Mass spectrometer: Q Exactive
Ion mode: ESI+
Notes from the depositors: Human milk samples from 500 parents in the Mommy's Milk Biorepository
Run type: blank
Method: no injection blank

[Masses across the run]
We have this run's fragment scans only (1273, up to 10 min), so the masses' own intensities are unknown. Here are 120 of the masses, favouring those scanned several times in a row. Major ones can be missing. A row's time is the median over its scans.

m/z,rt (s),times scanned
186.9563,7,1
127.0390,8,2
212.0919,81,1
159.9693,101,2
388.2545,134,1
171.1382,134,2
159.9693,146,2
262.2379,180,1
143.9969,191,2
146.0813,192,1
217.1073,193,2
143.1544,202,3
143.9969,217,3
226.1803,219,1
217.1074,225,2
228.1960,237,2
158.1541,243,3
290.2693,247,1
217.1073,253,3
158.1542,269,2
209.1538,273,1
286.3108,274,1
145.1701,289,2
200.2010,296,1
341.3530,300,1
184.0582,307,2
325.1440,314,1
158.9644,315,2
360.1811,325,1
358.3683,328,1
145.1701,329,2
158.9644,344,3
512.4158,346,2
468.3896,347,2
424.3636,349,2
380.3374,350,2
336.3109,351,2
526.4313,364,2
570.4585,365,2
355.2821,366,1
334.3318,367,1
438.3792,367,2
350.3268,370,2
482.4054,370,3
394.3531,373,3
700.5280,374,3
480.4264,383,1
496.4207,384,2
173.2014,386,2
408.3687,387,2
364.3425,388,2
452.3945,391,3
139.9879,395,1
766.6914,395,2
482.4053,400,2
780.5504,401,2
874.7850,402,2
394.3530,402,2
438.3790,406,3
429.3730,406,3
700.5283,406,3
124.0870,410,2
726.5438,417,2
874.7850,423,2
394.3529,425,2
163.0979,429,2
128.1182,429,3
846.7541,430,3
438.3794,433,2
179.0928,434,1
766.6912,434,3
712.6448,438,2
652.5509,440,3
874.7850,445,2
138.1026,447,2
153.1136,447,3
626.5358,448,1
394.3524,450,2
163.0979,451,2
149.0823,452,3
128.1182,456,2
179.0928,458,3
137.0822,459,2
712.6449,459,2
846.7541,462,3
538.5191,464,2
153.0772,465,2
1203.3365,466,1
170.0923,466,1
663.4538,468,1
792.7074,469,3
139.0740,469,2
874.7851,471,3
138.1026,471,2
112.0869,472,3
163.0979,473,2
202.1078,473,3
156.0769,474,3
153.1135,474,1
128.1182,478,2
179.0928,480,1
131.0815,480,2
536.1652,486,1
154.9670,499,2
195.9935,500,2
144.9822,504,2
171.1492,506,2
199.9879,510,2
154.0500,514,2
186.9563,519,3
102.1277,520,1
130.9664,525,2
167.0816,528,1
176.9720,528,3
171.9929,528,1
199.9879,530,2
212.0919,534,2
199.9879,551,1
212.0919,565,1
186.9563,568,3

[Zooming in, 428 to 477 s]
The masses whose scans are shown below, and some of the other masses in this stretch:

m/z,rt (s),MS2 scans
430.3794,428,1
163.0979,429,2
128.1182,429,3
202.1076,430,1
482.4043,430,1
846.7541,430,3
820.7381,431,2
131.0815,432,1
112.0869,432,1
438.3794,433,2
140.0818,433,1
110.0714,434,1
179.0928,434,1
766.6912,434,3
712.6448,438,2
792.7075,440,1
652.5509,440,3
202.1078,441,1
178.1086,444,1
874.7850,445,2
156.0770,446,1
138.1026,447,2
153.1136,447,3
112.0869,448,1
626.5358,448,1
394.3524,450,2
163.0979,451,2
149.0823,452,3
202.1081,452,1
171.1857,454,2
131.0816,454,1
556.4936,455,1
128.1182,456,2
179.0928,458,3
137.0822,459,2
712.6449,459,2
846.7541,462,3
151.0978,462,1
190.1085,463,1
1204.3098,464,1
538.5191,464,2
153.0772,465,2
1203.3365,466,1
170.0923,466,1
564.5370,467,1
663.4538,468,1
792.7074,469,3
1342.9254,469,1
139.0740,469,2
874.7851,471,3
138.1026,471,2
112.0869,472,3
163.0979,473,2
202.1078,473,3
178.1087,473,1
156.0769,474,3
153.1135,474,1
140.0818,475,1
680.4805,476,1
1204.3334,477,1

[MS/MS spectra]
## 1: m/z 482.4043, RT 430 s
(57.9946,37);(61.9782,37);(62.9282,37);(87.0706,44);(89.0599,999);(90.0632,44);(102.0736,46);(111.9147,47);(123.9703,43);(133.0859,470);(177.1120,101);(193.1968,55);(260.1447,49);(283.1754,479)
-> Ion C25H56NO7+, likely [M+NH4]+ of C25H52O7; structure open. Estimated probability 0.91.
Chance of each structure for C25H52O7 [M+NH4]+:
  CCCCCCCCCCCCCOCCOCCOCCOCCOCCOCCO, p=0.28
  CCCCCCCCCCCC(C)OCCOCCOCCOCCOCCOCCO (in silico), p=0.06
  something else, p=0.66
Assigned peaks:
  283.1754: C12H27O7+

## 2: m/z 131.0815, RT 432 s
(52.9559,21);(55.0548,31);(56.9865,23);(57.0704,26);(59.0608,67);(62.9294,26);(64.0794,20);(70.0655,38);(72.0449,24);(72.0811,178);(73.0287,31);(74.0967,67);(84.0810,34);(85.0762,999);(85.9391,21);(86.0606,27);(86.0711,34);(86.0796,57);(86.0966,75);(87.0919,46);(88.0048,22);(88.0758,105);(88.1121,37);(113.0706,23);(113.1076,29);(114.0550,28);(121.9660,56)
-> Ion C5H11N2O2+, likely [M+H]+ of C5H10N2O2; structure open. Estimated probability 0.96. Class: Carboxylic acids and derivatives.
Chance of each structure for C5H10N2O2 [M+H]+:
  5-methylpyrazolidine-3-carboxylic acid, CC1CC(C(=O)O)NN1, p=0.40
  O=C(O)C1CCCNN1, p=0.12
  2-(ethyldiazenyl)propanoic acid, CCN=NC(C)C(=O)O, p=0.08
  piperazine-2-carboxylic acid, O=C(O)C1CNCCN1, p=0.06
  1-amino-l-proline, NN1CCCC1C(=O)O, p=0.05
  something else, p=0.29
Assigned peaks:
  59.0608: C2H7N2+ loss of C3H4O2
  72.0811: C4H10N+ loss of CHNO2
  85.0762: C4H9N2+ loss of CH2O2
  87.0919: C4H11N2+ loss of CO2
  88.0758: C4H10NO+ loss of HNCO

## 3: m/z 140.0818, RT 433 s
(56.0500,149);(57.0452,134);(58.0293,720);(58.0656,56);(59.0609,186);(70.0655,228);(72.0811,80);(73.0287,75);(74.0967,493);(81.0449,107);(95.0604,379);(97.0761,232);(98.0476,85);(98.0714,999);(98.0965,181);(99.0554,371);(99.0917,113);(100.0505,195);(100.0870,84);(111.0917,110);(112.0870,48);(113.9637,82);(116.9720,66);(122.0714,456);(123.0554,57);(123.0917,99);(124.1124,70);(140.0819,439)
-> Composition C6H10N3O+; not identified further. Estimated probability 0.97.
Assigned peaks:
  56.0500: C3H6N+ loss of C3H4N2O
  57.0452: C2H5N2+ loss of C4H5NO
  58.0293: C2H4NO+ loss of C4H6N2
  58.0656: C3H8N+ loss of C3H2N2O
  59.0609: C2H7N2+ loss of C4H3NO
  70.0655: C4H8N+ loss of C2H2N2O
  72.0811: C4H10N+ loss of C2N2O
  81.0449: C4H5N2+ loss of C2H5NO
  95.0604: C5H7N2+ loss of CH3NO
  97.0761: C5H9N2+ loss of HNCO
  98.0714: C4H8N3+ loss of C2H2O
  99.0554: C4H7N2O+ loss of C2H3N
  100.0505: C3H6N3O+ loss of C3H4
  112.0870: C5H10N3+ loss of CO
  122.0714: C6H8N3+ loss of H2O
  123.0554: C6H7N2O+ loss of NH3
  140.0819: precursor

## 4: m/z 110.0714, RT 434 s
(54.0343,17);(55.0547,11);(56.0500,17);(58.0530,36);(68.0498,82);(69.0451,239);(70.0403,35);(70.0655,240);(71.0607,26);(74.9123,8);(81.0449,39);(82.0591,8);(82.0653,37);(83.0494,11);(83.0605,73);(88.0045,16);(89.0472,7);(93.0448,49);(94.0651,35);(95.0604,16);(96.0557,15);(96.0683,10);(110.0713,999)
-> Composition C5H8N3+; not identified further. Estimated probability 1.00.
Assigned peaks:
  54.0343: C3H4N+ loss of C2H4N2
  55.0547: C4H7+ loss of CHN3
  56.0500: C3H6N+ loss of C2H2N2
  68.0498: C4H6N+ loss of CH2N2
  69.0451: C3H5N2+ loss of C2H3N
  70.0655: C4H8N+ loss of CN2
  71.0607: C3H7N2+ loss of C2HN
  81.0449: C4H5N2+ loss of CH3N
  83.0605: C4H7N2+ loss of HCN
  93.0448: C5H5N2+ loss of NH3
  96.0557: C4H6N3+ loss of CH2
  110.0713: precursor

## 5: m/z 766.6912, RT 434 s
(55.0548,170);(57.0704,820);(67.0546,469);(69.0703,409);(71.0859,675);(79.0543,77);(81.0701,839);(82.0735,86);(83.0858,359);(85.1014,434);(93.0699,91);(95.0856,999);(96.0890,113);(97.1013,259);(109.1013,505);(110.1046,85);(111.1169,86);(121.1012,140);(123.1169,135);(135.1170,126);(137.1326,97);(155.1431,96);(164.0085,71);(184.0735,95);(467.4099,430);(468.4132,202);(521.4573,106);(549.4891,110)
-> [M+NH4]+ of TG 44:1, C47H88O6 (rule-based lipid annotation).
Assigned peaks:
  55.0548: C4H7+
  57.0704: C4H9+
  67.0546: C5H7+
  69.0703: C5H9+
  71.0859: C5H11+
  79.0543: C6H7+
  81.0701: C6H9+
  83.0858: C6H11+
  85.1014: C6H13+
  93.0699: C7H9+
  95.0856: C7H11+
  97.1013: C7H13+
  109.1013: C8H13+
  111.1169: C8H15+
  121.1012: C9H13+
  123.1169: C9H15+
  135.1170: C10H15+
  137.1326: C10H17+
  155.1431: C10H19O+
  467.4099: C29H55O4+
  521.4573: C33H61O4+
  549.4891: C35H65O4+

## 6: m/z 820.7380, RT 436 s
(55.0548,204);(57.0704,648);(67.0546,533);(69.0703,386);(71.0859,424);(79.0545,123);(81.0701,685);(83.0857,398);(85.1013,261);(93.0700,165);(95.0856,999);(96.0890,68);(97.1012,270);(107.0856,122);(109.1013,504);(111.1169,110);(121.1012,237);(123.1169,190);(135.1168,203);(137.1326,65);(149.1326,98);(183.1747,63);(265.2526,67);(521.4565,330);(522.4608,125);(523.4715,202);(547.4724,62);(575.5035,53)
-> Lipid: TG 48:2 (C51H94O6, [M+NH4]+).
Assigned peaks:
  55.0548: C4H7+
  57.0704: C4H9+
  67.0546: C5H7+
  69.0703: C5H9+
  71.0859: C5H11+
  79.0545: C6H7+
  81.0701: C6H9+
  83.0857: C6H11+
  85.1013: C6H13+
  93.0700: C7H9+
  95.0856: C7H11+
  97.1012: C7H13+
  107.0856: C8H11+
  109.1013: C8H13+
  111.1169: C8H15+
  121.1012: C9H13+
  123.1169: C9H15+
  135.1168: C10H15+
  137.1326: C10H17+
  149.1326: C11H17+
  183.1747: C12H23O+
  265.2526: C18H33O+
  521.4565: C33H61O4+
  523.4715: C33H63O4+
  547.4724: C35H63O4+
  575.5035: C37H67O4+

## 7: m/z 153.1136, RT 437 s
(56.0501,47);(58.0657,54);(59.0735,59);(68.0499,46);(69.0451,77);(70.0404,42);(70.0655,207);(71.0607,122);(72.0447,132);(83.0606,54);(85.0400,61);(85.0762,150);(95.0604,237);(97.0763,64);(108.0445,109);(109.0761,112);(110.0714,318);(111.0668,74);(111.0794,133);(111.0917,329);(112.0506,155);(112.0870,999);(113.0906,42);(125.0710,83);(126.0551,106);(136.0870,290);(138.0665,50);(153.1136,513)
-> Composition C7H13N4+; not identified further. Estimated probability 0.98.
Assigned peaks:
  56.0501: C3H6N+ loss of C4H7N3
  58.0657: C3H8N+ loss of C4H5N3
  68.0499: C4H6N+ loss of C3H7N3
  69.0451: C3H5N2+ loss of C4H8N2
  70.0655: C4H8N+ loss of C3H5N3
  71.0607: C3H7N2+ loss of C4H6N2
  83.0606: C4H7N2+ loss of C3H6N2
  85.0762: C4H9N2+ loss of C3H4N2
  95.0604: C5H7N2+ loss of C2H6N2
  97.0763: C5H9N2+ loss of C2H4N2
  109.0761: C6H9N2+ loss of CH4N2
  110.0714: C5H8N3+ loss of C2H5N
  111.0668: C4H7N4+ loss of C3H6
  111.0917: C6H11N2+ loss of CH2N2
  112.0870: C5H10N3+ loss of C2H3N
  136.0870: C7H10N3+ loss of NH3
  153.1136: precursor

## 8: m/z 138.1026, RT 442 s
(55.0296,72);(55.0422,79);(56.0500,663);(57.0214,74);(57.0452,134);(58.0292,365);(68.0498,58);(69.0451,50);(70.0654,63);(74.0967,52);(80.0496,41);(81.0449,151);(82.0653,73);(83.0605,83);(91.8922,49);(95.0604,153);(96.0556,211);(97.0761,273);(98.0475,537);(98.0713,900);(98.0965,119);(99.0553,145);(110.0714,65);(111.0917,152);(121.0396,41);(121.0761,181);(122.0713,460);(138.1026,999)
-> Composition C7H12N3+; not identified further. Estimated probability 0.98.
Assigned peaks:
  55.0296: C2H3N2+ loss of C5H9N
  56.0500: C3H6N+ loss of C4H6N2
  57.0452: C2H5N2+ loss of C5H7N
  68.0498: C4H6N+ loss of C3H6N2
  69.0451: C3H5N2+ loss of C4H7N
  70.0654: C4H8N+ loss of C3H4N2
  80.0496: C5H6N+ loss of C2H6N2
  81.0449: C4H5N2+ loss of C3H7N
  82.0653: C5H8N+ loss of C2H4N2
  83.0605: C4H7N2+ loss of C3H5N
  95.0604: C5H7N2+ loss of C2H5N
  96.0556: C4H6N3+ loss of C3H6
  97.0761: C5H9N2+ loss of C2H3N
  98.0713: C4H8N3+ loss of C3H4
  98.0965: C6H12N+ loss of CN2
  110.0714: C5H8N3+ loss of C2H4
  111.0917: C6H11N2+ loss of HCN
  121.0761: C7H9N2+ loss of NH3
  122.0713: C6H8N3+ loss of CH4
  138.1026: precursor

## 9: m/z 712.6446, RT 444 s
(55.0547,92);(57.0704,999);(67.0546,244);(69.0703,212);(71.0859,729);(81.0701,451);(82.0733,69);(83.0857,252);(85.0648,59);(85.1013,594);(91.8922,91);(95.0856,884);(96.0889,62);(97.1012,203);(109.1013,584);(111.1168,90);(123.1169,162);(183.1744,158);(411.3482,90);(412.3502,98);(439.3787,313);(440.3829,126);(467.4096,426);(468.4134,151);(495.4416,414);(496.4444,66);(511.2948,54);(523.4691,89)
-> triacylglycerol; TG 40:0; C43H82O6; [M+NH4]+.
Assigned peaks:
  55.0547: C4H7+
  57.0704: C4H9+
  67.0546: C5H7+
  69.0703: C5H9+
  71.0859: C5H11+
  81.0701: C6H9+
  83.0857: C6H11+
  85.0648: C5H9O+
  85.1013: C6H13+
  95.0856: C7H11+
  97.1012: C7H13+
  109.1013: C8H13+
  111.1168: C8H15+
  123.1169: C9H15+
  183.1744: C12H23O+
  411.3482: C25H47O4+
  439.3787: C27H51O4+
  467.4096: C29H55O4+
  495.4416: C31H59O4+

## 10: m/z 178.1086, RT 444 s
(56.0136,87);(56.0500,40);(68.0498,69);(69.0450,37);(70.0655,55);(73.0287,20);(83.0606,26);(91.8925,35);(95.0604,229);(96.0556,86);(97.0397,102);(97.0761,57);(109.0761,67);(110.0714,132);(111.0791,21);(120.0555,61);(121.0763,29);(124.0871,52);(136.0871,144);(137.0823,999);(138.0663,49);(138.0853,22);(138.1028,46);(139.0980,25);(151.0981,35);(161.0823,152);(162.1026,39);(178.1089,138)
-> Composition C8H12N5+; not identified further. Estimated probability 1.00.
Assigned peaks:
  56.0500: C3H6N+
  68.0498: C4H6N+
  70.0655: C4H8N+
  95.0604: C5H7N2+ loss of C3H5N3
  96.0556: C4H6N3+ loss of C4H6N2
  97.0761: C5H9N2+ loss of C3H3N3
  109.0761: C6H9N2+ loss of C2H3N3
  110.0714: C5H8N3+ loss of C3H4N2
  120.0555: C6H6N3+ loss of C2H6N2
  124.0871: C6H10N3+ loss of C2H2N2
  136.0871: C7H10N3+ loss of CH2N2
  137.0823: C6H9N4+ loss of C2H3N
  138.1028: C7H12N3+ loss of CN2
  161.0823: C8H9N4+ loss of NH3
  178.1089: precursor

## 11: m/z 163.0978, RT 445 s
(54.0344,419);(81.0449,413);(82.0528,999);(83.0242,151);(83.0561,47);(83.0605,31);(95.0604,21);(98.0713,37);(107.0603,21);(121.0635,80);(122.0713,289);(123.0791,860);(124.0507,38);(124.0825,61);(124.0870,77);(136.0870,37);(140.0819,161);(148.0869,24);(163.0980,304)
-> Composition C8H11N4+; not identified further. Estimated probability 1.00.
Assigned peaks:
  54.0344: C3H4N+
  81.0449: C4H5N2+ loss of C4H6N2
  122.0713: C6H8N3+ loss of C2H3N
  123.0791: C6H9N3+•
  124.0870: C6H10N3+ loss of C2HN
  163.0980: precursor

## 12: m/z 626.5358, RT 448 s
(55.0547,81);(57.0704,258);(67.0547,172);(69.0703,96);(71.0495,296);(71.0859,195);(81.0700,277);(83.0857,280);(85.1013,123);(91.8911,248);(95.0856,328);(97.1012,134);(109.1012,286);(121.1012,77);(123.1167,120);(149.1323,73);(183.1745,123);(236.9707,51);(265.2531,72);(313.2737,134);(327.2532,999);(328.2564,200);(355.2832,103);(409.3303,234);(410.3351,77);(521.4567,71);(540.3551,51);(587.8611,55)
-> Ion C37H72NO6+, likely [M+NH4]+ of C37H68O6; structure open. Estimated probability 0.98. Class: Glycerolipids.
Assigned peaks:
  55.0547: C4H7+
  57.0704: C4H9+
  67.0547: C5H7+
  69.0703: C5H9+
  71.0495: C4H7O+
  71.0859: C5H11+
  81.0700: C6H9+
  83.0857: C6H11+
  85.1013: C6H13+
  95.0856: C7H11+
  97.1012: C7H13+
  109.1012: C8H13+
  121.1012: C9H13+
  123.1167: C9H15+
  149.1323: C11H17+
  183.1745: C12H23O+
  265.2531: C18H33O+
  313.2737: C19H37O3+
  327.2532: C19H35O4+
  521.4567: C33H61O4+

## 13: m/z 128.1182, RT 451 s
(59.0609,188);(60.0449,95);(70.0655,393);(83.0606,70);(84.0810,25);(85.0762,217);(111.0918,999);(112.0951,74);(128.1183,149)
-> Composition C6H14N3+; not identified further. Estimated probability 1.00.
Chance of each structure for C6H13N3 [M+H]+:
  2-(2-methyl-4,5-dihydroimidazol-1-yl)ethanamine, CC1=NCCN1CCN, p=0.10
  something else, p=0.90
Assigned peaks:
  59.0609: C2H7N2+ loss of C4H7N
  70.0655: C4H8N+ loss of C2H6N2
  83.0606: C4H7N2+ loss of C2H7N
  85.0762: C4H9N2+ loss of C2H5N
  111.0918: C6H11N2+ loss of NH3
  128.1183: precursor

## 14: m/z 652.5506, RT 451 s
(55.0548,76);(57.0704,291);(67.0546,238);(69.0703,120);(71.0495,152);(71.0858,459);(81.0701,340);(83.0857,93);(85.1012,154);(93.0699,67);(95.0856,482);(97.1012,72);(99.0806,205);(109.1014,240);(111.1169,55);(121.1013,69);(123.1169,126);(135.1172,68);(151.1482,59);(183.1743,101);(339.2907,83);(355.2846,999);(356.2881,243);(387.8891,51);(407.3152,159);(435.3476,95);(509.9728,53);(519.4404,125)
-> triacylglycerol; TG 36:2; C39H70O6; [M+NH4]+.
Assigned peaks:
  55.0548: C4H7+
  57.0704: C4H9+
  67.0546: C5H7+
  69.0703: C5H9+
  71.0495: C4H7O+
  71.0858: C5H11+
  81.0701: C6H9+
  83.0857: C6H11+
  85.1012: C6H13+
  93.0699: C7H9+
  95.0856: C7H11+
  97.1012: C7H13+
  99.0806: C6H11O+
  109.1014: C8H13+
  111.1169: C8H15+
  121.1013: C9H13+
  123.1169: C9H15+
  135.1172: C10H15+
  151.1482: C11H19+
  183.1743: C12H23O+
  339.2907: C21H39O3+
  355.2846: C21H39O4+
  407.3152: C25H43O4+
  435.3476: C27H47O4+
  519.4404: C33H59O4+

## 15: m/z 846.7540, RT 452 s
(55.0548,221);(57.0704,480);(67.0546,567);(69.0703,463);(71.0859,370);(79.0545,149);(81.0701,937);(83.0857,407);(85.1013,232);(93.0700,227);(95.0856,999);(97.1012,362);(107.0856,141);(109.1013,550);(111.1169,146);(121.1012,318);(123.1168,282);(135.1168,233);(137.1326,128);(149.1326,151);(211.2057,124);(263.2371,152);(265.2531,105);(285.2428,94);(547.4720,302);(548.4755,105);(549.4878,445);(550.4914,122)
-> [M+NH4]+ of TG 50:3, C53H96O6 (rule-based lipid annotation).
Assigned peaks:
  55.0548: C4H7+
  57.0704: C4H9+
  67.0546: C5H7+
  69.0703: C5H9+
  71.0859: C5H11+
  79.0545: C6H7+
  81.0701: C6H9+
  83.0857: C6H11+
  85.1013: C6H13+
  93.0700: C7H9+
  95.0856: C7H11+
  97.1012: C7H13+
  107.0856: C8H11+
  109.1013: C8H13+
  111.1169: C8H15+
  121.1012: C9H13+
  123.1168: C9H15+
  135.1168: C10H15+
  137.1326: C10H17+
  149.1326: C11H17+
  211.2057: C14H27O+
  263.2371: C18H31O+
  265.2531: C18H33O+
  285.2428: C17H33O3+
  547.4720: C35H63O4+
  549.4878: C35H65O4+

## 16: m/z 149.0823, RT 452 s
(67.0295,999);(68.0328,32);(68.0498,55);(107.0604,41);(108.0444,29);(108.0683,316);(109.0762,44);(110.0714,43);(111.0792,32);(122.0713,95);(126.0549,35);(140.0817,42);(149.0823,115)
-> Composition C7H9N4+; not identified further. Estimated probability 1.00.
Assigned peaks:
  67.0295: C3H3N2+ loss of C4H6N2
  68.0498: C4H6N+ loss of C3H3N3
  107.0604: C6H7N2+ loss of CH2N2
  108.0683: C6H8N2+•
  109.0762: C6H9N2+ loss of CN2
  122.0713: C6H8N3+ loss of HCN
  149.0823: precursor

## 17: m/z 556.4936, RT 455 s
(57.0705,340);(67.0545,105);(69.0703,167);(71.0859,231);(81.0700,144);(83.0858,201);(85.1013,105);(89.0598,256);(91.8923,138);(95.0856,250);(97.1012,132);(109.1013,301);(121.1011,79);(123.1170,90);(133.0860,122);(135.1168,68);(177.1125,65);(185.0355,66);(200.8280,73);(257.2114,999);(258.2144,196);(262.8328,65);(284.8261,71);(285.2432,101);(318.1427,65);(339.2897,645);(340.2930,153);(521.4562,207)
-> diacylglycerol; DG 12:0_18:1; C33H62O5; [M+NH4]+.
Assigned peaks:
  57.0705: C4H9+
  67.0545: C5H7+
  69.0703: C5H9+
  71.0859: C5H11+
  81.0700: C6H9+
  83.0858: C6H11+
  85.1013: C6H13+
  95.0856: C7H11+
  97.1012: C7H13+
  109.1013: C8H13+
  121.1011: C9H13+
  123.1170: C9H15+
  135.1168: C10H15+
  257.2114: C15H29O3+
  285.2432: C17H33O3+
  339.2897: C21H39O3+
  521.4562: C33H61O4+ loss of H2O + NH3

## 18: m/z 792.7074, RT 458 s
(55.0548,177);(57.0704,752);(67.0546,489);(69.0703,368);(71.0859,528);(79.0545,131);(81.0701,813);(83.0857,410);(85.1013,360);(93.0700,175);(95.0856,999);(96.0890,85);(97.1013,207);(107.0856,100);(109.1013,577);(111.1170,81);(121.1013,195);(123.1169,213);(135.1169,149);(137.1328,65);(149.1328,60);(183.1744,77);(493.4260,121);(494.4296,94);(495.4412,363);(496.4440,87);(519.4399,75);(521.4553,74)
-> Ion formula probably C49H94NO6+.
Assigned peaks:
  55.0548: C4H7+
  57.0704: C4H9+
  67.0546: C5H7+
  69.0703: C5H9+
  71.0859: C5H11+
  79.0545: C6H7+
  81.0701: C6H9+
  83.0857: C6H11+
  85.1013: C6H13+
  93.0700: C7H9+
  95.0856: C7H11+
  97.1013: C7H13+
  107.0856: C8H11+
  109.1013: C8H13+
  111.1170: C8H15+
  121.1013: C9H13+
  123.1169: C9H15+
  135.1169: C10H15+
  137.1328: C10H17+
  149.1328: C11H17+
  183.1744: C12H23O+
  493.4260: C31H57O4+
  495.4412: C31H59O4+
  519.4399: C33H59O4+

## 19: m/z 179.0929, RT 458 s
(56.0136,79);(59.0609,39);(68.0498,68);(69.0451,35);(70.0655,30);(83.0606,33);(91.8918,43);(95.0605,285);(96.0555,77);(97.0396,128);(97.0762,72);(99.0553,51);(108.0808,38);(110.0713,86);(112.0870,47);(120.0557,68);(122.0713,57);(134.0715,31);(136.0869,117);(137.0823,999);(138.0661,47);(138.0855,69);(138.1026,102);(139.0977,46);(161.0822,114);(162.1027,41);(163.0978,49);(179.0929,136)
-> Composition C8H11N4O+; not identified further. Estimated probability 1.00.
Assigned peaks:
  56.0136: C2H2NO+
  68.0498: C4H6N+
  95.0605: C5H7N2+ loss of C3H4N2O
  96.0555: C4H6N3+ loss of C4H5NO
  97.0396: C4H5N2O+ loss of C4H6N2
  97.0762: C5H9N2+ loss of C3H2N2O
  99.0553: C4H7N2O+ loss of C4H4N2
  110.0713: C5H8N3+ loss of C3H3NO
  112.0870: C5H10N3+ loss of C3HNO
  120.0557: C6H6N3+ loss of C2H5NO
  122.0713: C6H8N3+ loss of C2H3NO
  136.0869: C7H10N3+ loss of HNCO
  137.0823: C6H9N4+ loss of C2H2O
  138.0661: C6H8N3O+ loss of C2H3N
  161.0822: C8H9N4+ loss of H2O
  179.0929: precursor

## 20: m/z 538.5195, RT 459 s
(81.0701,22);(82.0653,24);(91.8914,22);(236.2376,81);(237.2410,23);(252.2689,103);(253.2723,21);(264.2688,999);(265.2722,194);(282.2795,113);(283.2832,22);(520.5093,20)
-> Lipid: Cer 18:1;O2/16:0 (C34H67NO3, [M+H]+).
Assigned peaks:
  236.2376: C16H30N+
  252.2689: C17H34N+
  264.2688: C18H34N+
  282.2795: C18H36NO+

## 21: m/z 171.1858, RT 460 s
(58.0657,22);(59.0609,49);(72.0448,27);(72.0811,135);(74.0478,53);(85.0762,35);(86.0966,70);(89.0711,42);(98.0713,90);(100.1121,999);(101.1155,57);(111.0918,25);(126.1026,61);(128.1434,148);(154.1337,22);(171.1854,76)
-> Composition C10H23N2+; not identified further. Estimated probability 1.00.
Assigned peaks:
  59.0609: C2H7N2+
  72.0811: C4H10N+ loss of C6H13N
  86.0966: C5H12N+ loss of C5H11N
  100.1121: C6H14N+ loss of C4H9N
  128.1434: C8H18N+ loss of C2H5N
  171.1854: precursor

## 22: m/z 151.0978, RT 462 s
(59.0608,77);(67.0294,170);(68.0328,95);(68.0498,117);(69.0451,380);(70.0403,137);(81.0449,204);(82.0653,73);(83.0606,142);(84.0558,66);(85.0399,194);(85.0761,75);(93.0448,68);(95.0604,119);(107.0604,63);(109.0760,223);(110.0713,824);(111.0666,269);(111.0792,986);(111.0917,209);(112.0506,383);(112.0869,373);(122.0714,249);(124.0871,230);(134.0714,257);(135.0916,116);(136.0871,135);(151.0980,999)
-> Composition C7H11N4+; not identified further. Estimated probability 0.99.
Assigned peaks:
  59.0608: C2H7N2+ loss of C5H4N2
  67.0294: C3H3N2+ loss of C4H8N2
  68.0498: C4H6N+ loss of C3H5N3
  69.0451: C3H5N2+ loss of C4H6N2
  81.0449: C4H5N2+ loss of C3H6N2
  82.0653: C5H8N+ loss of C2H3N3
  83.0606: C4H7N2+ loss of C3H4N2
  84.0558: C3H6N3+ loss of C4H5N
  85.0761: C4H9N2+ loss of C3H2N2
  93.0448: C5H5N2+ loss of C2H6N2
  95.0604: C5H7N2+ loss of C2H4N2
  107.0604: C6H7N2+ loss of CH4N2
  109.0760: C6H9N2+ loss of CH2N2
  110.0713: C5H8N3+ loss of C2H3N
  111.0666: C4H7N4+ loss of C3H4
  111.0917: C6H11N2+ loss of CN2
  112.0869: C5H10N3+ loss of C2HN
  122.0714: C6H8N3+ loss of CH3N
  124.0871: C6H10N3+ loss of HCN
  134.0714: C7H8N3+ loss of NH3
  151.0980: precursor

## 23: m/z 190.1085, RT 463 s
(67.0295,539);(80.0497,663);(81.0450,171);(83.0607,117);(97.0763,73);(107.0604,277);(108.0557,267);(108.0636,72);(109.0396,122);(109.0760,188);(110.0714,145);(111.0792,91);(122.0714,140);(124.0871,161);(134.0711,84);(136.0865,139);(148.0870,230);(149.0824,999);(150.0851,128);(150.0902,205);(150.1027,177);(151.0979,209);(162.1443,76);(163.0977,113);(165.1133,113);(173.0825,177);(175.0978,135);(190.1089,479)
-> Composition C9H12N5+; not identified further. Estimated probability 0.99.
Assigned peaks:
  67.0295: C3H3N2+
  80.0497: C5H6N+
  81.0450: C4H5N2+
  83.0607: C4H7N2+
  97.0763: C5H9N2+ loss of C4H3N3
  107.0604: C6H7N2+ loss of C3H5N3
  108.0557: C5H6N3+ loss of C4H6N2
  109.0760: C6H9N2+ loss of C3H3N3
  110.0714: C5H8N3+ loss of C4H4N2
  122.0714: C6H8N3+ loss of C3H4N2
  124.0871: C6H10N3+ loss of C3H2N2
  134.0711: C7H8N3+ loss of C2H4N2
  136.0865: C7H10N3+ loss of C2H2N2
  148.0870: C8H10N3+ loss of CH2N2
  149.0824: C7H9N4+ loss of C2H3N
  150.0902: C7H10N4+•
  150.1027: C8H12N3+ loss of CN2
  151.0979: C7H11N4+ loss of C2HN
  163.0977: C8H11N4+ loss of HCN
  173.0825: C9H9N4+ loss of NH3
  190.1089: precursor

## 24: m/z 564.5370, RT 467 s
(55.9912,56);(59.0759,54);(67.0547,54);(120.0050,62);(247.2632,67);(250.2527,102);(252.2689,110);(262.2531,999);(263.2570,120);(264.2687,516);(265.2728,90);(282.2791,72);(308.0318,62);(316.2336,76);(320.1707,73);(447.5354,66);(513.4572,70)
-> Lipid: Cer 36:2;O2 (C36H69NO3, [M+H]+).
Assigned peaks:
  67.0547: C5H7+
  250.2527: C17H32N+
  252.2689: C17H34N+
  262.2531: C18H32N+
  264.2687: C18H34N+
  282.2791: C18H36NO+

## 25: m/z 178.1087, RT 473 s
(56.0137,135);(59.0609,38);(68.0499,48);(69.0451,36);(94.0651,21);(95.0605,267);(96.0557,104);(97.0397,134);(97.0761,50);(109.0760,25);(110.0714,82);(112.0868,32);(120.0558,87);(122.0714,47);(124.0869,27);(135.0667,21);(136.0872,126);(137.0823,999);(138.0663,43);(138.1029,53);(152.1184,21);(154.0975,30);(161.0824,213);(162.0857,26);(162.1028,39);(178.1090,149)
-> Composition C8H12N5+; not identified further. Estimated probability 1.00.
Assigned peaks:
  68.0499: C4H6N+
  95.0605: C5H7N2+ loss of C3H5N3
  96.0557: C4H6N3+ loss of C4H6N2
  97.0761: C5H9N2+ loss of C3H3N3
  110.0714: C5H8N3+ loss of C3H4N2
  120.0558: C6H6N3+ loss of C2H6N2
  122.0714: C6H8N3+ loss of C2H4N2
  136.0872: C7H10N3+ loss of CH2N2
  137.0823: C6H9N4+ loss of C2H3N
  138.1029: C7H12N3+ loss of CN2
  161.0824: C8H9N4+ loss of NH3
  178.1090: precursor

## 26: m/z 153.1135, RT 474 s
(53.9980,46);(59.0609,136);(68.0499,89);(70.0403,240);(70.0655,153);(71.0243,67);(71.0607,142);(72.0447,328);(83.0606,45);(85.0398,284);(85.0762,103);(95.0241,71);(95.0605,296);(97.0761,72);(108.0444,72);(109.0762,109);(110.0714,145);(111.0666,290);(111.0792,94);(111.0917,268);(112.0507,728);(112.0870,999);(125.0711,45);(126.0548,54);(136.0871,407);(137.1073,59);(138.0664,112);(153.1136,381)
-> Composition C7H13N4+; not identified further. Estimated probability 0.99.
Assigned peaks:
  59.0609: C2H7N2+ loss of C5H6N2
  68.0499: C4H6N+ loss of C3H7N3
  70.0655: C4H8N+ loss of C3H5N3
  71.0607: C3H7N2+ loss of C4H6N2
  83.0606: C4H7N2+ loss of C3H6N2
  85.0762: C4H9N2+ loss of C3H4N2
  95.0605: C5H7N2+ loss of C2H6N2
  97.0761: C5H9N2+ loss of C2H4N2
  109.0762: C6H9N2+ loss of CH4N2
  110.0714: C5H8N3+ loss of C2H5N
  111.0666: C4H7N4+ loss of C3H6
  111.0917: C6H11N2+ loss of CH2N2
  112.0870: C5H10N3+ loss of C2H3N
  136.0871: C7H10N3+ loss of NH3
  153.1136: precursor

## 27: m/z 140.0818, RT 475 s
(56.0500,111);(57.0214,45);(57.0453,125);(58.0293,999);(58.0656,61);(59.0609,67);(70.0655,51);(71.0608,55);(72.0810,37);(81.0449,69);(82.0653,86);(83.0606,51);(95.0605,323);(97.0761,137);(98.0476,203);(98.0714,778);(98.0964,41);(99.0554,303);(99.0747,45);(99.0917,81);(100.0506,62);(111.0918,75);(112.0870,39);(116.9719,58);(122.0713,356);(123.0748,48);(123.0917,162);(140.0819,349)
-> Composition C6H10N3O+; not identified further. Estimated probability 0.99.
Assigned peaks:
  56.0500: C3H6N+ loss of C3H4N2O
  57.0453: C2H5N2+ loss of C4H5NO
  58.0293: C2H4NO+ loss of C4H6N2
  58.0656: C3H8N+ loss of C3H2N2O
  59.0609: C2H7N2+ loss of C4H3NO
  70.0655: C4H8N+ loss of C2H2N2O
  71.0608: C3H7N2+ loss of C3H3NO
  81.0449: C4H5N2+ loss of C2H5NO
  82.0653: C5H8N+ loss of CH2N2O
  83.0606: C4H7N2+ loss of C2H3NO
  95.0605: C5H7N2+ loss of CH3NO
  97.0761: C5H9N2+ loss of HNCO
  98.0714: C4H8N3+ loss of C2H2O
  99.0554: C4H7N2O+ loss of C2H3N
  100.0506: C3H6N3O+ loss of C3H4
  122.0713: C6H8N3+ loss of H2O
  140.0819: precursor

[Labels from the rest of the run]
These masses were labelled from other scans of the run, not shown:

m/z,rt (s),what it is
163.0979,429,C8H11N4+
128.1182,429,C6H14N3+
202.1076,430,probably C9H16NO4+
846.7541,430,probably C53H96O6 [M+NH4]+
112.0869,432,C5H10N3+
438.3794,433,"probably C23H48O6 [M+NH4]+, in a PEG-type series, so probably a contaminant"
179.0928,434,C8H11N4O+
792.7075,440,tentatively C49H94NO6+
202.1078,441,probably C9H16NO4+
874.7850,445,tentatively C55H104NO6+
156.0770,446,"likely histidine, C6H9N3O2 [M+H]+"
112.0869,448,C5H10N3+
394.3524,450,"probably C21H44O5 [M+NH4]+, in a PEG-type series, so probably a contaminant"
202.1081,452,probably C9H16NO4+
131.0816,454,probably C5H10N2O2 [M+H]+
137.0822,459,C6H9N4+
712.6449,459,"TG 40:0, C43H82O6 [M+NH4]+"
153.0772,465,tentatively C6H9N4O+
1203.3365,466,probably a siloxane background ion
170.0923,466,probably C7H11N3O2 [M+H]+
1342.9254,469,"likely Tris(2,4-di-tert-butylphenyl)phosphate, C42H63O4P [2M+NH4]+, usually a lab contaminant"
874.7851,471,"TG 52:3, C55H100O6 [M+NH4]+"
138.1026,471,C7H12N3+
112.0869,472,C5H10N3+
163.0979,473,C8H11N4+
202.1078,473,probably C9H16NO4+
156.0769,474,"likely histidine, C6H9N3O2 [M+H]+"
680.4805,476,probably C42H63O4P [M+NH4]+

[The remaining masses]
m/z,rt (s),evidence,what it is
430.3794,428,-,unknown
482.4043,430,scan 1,"probably C25H52O7 [M+NH4]+, in a PEG-type series, so probably a contaminant"
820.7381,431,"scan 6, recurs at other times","TG 48:2, C51H94O6 [M+NH4]+ (perhaps background, or a peak's tail)"
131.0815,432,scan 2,probably C5H10N2O2 [M+H]+
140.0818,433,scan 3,C6H10N3O+
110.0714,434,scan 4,C5H8N3+
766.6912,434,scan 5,"TG 44:1, C47H88O6 [M+NH4]+"
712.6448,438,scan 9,"TG 40:0, C43H82O6 [M+NH4]+"
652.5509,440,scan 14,"TG 36:2, C39H70O6 [M+NH4]+"
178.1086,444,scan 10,C8H12N5+
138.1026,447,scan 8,C7H12N3+
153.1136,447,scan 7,C7H13N4+
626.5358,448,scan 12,probably C37H68O6 [M+NH4]+
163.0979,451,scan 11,C8H11N4+
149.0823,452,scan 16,C7H9N4+
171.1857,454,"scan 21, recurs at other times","C10H23N2+ (perhaps background, or a peak's tail)"
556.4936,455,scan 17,"DG 12:0_18:1, C33H62O5 [M+NH4]+"
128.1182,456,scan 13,C6H14N3+
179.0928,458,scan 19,C8H11N4O+
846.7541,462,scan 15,"TG 50:3, C53H96O6 [M+NH4]+"
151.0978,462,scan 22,C7H11N4+
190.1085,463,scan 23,C9H12N5+
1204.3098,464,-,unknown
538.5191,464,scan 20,"Cer 18:1;O2/16:0, C34H67NO3 [M+H]+"
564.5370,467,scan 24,"Cer 36:2;O2, C36H69NO3 [M+H]+"
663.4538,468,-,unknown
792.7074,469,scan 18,tentatively C49H94NO6+
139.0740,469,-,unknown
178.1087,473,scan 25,C8H12N5+
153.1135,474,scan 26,C7H13N4+
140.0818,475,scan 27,C6H10N3O+
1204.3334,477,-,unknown